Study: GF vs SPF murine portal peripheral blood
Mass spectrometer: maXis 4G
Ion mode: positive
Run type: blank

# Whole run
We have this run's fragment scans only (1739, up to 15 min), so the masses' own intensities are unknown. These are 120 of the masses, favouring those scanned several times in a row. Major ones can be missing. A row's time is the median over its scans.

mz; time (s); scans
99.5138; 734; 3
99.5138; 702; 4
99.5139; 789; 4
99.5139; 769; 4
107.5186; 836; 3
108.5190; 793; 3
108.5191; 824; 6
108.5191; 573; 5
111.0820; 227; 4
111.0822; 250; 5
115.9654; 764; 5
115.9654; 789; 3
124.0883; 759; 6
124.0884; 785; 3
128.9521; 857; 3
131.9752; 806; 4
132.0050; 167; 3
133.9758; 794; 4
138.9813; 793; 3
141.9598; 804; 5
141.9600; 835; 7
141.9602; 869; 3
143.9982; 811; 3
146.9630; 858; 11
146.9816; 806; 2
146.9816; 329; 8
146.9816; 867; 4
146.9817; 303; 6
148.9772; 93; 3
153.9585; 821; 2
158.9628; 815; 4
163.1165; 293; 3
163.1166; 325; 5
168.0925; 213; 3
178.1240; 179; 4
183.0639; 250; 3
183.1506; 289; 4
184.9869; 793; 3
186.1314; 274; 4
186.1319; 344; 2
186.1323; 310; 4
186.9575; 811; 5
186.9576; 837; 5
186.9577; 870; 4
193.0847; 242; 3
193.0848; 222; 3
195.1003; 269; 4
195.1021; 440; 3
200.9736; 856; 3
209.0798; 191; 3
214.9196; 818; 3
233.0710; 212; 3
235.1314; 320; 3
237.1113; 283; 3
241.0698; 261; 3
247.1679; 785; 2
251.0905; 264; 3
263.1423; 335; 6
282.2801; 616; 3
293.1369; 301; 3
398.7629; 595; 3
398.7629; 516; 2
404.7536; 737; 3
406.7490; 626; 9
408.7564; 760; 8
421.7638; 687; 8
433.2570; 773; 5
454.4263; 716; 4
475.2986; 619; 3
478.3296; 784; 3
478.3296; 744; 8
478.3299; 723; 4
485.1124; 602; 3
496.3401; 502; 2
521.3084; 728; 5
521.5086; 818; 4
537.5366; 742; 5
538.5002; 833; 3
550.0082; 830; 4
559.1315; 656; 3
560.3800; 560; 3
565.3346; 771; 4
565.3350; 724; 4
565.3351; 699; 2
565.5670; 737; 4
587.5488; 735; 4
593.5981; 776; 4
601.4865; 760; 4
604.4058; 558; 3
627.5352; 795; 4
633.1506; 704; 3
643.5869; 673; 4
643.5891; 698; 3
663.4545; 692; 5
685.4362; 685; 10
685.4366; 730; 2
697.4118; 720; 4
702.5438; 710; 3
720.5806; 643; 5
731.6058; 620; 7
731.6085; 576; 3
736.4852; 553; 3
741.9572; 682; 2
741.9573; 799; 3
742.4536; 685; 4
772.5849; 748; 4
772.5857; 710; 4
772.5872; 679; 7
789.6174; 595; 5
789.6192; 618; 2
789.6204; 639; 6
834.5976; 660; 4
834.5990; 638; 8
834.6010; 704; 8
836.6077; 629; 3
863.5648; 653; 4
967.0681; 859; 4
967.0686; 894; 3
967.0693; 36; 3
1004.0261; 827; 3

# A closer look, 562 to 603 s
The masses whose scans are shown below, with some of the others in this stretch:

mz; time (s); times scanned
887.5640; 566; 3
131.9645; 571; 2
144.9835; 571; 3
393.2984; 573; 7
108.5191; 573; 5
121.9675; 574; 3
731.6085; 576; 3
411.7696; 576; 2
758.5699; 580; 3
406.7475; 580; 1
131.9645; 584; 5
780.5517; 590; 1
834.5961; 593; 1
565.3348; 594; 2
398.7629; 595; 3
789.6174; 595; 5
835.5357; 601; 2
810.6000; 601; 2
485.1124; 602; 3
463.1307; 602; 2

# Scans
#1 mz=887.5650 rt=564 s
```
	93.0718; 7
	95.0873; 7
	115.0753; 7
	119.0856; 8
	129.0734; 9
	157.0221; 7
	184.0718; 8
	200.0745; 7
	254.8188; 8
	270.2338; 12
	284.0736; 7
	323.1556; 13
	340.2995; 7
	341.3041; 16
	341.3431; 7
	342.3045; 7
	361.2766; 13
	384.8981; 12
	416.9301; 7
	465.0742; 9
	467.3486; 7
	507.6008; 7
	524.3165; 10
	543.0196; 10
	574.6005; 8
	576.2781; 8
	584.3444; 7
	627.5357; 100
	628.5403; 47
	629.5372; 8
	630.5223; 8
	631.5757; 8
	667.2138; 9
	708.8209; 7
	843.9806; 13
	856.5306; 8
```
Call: Peaks explained: 629.5372 C37H73O7+, 627.5357 C41H71O4+, 361.2766 C23H37O3+, 119.0856 C9H11+. Probably PI 38:4, C47H83O13P, as [M+H]+.

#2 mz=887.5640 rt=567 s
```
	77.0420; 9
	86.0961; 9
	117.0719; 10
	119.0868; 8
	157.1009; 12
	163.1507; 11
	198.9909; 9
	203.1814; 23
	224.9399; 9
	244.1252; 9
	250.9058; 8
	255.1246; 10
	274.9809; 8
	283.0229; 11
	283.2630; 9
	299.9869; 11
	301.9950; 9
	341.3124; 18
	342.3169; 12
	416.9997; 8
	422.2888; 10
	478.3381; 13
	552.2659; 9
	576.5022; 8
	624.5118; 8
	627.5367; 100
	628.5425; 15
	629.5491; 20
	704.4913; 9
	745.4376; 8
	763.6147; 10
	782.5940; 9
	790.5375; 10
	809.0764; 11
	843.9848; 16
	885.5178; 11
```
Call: Assigned ions: 627.5367 C41H71O4+, 283.0229 C8H12O9P+, 203.1814 C15H23+. Probably PI 38:4, C47H83O13P, as [M+H]+.

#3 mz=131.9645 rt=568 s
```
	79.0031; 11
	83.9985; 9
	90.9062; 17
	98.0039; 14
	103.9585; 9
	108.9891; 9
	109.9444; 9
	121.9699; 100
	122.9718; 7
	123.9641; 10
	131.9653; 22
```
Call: Likely inorganic or metal-containing ion.

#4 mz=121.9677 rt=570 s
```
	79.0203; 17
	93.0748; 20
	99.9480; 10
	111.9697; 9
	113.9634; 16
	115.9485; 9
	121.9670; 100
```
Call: Likely inorganic or metal-containing ion.

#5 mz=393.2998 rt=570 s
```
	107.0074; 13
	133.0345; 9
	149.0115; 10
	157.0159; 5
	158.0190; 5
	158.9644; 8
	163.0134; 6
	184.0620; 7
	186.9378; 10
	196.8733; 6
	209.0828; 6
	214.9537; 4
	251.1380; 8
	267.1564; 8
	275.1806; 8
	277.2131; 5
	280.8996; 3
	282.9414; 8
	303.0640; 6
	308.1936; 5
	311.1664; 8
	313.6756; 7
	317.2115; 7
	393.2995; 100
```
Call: Ion formula probably C22H42NaO4+. This ion alone may not settle the call.

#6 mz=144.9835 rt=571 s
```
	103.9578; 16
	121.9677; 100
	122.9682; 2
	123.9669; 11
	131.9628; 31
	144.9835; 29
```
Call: Ion formula probably C5H2N2NaS+. The call may need more than this one scan. Some main peaks are unassigned, so the spectrum may be mixed.

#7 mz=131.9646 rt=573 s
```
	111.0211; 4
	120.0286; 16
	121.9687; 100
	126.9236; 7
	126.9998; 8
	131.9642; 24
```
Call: Likely inorganic or metal-containing ion. A better scan would help confirm this.

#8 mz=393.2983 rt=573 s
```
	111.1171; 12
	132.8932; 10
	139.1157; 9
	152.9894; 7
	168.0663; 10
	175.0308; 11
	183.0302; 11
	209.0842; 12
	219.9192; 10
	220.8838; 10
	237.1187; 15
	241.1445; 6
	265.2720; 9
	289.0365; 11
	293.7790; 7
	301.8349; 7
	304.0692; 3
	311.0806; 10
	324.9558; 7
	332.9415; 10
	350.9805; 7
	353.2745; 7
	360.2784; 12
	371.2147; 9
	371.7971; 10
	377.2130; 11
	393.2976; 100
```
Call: Ion formula probably C22H42NaO4+. This ion alone may not settle the call. Some main peaks are unassigned, so the spectrum may be mixed.

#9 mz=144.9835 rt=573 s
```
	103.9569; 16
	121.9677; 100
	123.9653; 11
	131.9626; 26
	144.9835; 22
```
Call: Ion formula probably C5H2N2NaS+. The call may need more than this one scan. Some main peaks are unassigned, so the spectrum may be mixed.

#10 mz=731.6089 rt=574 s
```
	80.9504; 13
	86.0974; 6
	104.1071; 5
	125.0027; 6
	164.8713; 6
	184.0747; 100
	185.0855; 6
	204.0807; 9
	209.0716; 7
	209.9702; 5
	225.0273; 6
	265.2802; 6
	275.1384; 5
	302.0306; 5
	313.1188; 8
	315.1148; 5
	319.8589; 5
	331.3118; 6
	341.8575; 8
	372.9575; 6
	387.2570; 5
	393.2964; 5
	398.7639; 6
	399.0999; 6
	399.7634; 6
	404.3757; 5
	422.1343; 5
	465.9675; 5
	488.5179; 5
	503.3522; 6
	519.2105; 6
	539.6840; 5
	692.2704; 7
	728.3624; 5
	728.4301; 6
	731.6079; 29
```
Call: Assigned ions: 204.0807 C8H15NO3P+, 184.0747 C5H15NO4P+. Fragments are those of a sphingomyelin. Mass fits SM 36:1;O2, C41H83N2O6P, as [M+H]+.

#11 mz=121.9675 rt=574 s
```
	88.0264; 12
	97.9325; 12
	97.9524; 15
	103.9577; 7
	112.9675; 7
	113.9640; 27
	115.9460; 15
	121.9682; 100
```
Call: Likely inorganic or metal-containing ion.

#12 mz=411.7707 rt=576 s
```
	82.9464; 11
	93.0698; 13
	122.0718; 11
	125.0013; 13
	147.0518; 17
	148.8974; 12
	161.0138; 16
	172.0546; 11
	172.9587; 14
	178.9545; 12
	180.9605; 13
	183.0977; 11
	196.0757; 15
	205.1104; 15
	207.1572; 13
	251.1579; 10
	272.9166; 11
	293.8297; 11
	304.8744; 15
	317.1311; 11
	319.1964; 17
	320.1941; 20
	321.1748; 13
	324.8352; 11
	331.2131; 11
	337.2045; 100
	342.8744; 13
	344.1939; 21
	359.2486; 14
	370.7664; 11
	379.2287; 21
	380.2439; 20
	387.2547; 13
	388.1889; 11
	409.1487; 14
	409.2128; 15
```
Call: Unknown.

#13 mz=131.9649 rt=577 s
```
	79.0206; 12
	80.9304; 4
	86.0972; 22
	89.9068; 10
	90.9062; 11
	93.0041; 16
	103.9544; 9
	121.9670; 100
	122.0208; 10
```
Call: Likely inorganic or metal-containing ion.

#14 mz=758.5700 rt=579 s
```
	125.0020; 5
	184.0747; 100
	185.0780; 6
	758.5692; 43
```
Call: Tentatively the lipid PC 34:2 (C42H80NO8P, [M+H]+).

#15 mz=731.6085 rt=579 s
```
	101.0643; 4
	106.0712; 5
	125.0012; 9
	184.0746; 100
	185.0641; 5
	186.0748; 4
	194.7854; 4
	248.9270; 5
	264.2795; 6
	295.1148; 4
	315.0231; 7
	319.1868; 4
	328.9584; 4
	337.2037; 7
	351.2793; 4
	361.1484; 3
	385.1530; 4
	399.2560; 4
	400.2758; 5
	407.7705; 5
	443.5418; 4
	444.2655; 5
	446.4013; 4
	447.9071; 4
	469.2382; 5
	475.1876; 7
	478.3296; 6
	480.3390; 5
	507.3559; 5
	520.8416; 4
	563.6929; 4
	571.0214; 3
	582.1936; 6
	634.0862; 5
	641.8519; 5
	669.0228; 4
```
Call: sphingomyelin; SM 36:1;O2; C41H83N2O6P; [M+H]+. Sum composition; the individual chains are not resolved.

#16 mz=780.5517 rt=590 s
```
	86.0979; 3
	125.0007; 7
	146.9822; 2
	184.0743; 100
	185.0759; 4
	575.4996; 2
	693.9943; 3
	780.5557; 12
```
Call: Fragment formulas: 184.0743 C5H15NO4P+, 125.0007 C2H6O4P+. Likely formula C44H78NO8P ([M+H]+, ion C44H79NO8P+). Class: Glycerophospholipids.

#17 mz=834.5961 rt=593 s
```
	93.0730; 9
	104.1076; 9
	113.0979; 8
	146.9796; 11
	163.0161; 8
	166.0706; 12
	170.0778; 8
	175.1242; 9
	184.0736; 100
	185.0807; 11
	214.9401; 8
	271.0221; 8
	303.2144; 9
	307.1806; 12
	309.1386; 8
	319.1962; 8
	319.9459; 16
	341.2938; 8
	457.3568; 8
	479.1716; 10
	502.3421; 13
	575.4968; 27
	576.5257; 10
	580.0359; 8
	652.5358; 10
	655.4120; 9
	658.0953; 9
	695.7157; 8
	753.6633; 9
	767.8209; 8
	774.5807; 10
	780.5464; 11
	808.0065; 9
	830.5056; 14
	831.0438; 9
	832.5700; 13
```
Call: Tentatively the lipid PC 40:6 (C48H84NO8P, [M+H]+). A better scan would help confirm this.

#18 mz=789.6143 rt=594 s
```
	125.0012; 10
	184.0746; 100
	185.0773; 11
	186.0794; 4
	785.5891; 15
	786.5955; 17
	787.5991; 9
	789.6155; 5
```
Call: Ion formula probably C43H86N2O8P+. This ion alone may not settle the call.

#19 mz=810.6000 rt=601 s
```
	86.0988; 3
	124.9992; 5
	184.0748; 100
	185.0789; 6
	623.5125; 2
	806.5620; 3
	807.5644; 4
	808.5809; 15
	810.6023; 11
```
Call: phosphatidylcholine; PC 38:4; C46H84NO8P; [M+H]+.

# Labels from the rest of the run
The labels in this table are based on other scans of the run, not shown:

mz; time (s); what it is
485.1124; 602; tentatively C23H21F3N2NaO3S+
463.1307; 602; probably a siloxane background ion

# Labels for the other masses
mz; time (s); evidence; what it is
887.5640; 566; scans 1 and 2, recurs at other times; likely PI 38:4, C47H83O13P [M+H]+ (perhaps background, or a peak's tail)
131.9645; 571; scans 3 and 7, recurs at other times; probably an inorganic or metal-containing ion (perhaps background, or a peak's tail)
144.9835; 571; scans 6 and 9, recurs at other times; tentatively C5H2N2NaS+ (the spectrum may be mixed) (perhaps background, or a peak's tail)
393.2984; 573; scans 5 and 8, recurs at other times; tentatively C22H42NaO4+ (perhaps background, or a peak's tail)
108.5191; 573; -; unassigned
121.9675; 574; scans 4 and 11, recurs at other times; probably an inorganic or metal-containing ion (perhaps background, or a peak's tail)
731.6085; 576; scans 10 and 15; SM 36:1;O2, C41H83N2O6P [M+H]+
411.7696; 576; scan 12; unassigned
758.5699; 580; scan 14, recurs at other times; tentatively PC 34:2, C42H80NO8P [M+H]+ (perhaps background, or a peak's tail)
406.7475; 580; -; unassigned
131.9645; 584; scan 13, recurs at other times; probably an inorganic or metal-containing ion (perhaps background, or a peak's tail)
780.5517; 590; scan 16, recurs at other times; probably C44H78NO8P [M+H]+ (perhaps background, or a peak's tail)
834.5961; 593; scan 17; tentatively PC 40:6, C48H84NO8P [M+H]+
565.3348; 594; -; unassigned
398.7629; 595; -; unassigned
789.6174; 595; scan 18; tentatively C43H86N2O8P+
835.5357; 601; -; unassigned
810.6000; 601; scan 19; PC 38:4, C46H84NO8P [M+H]+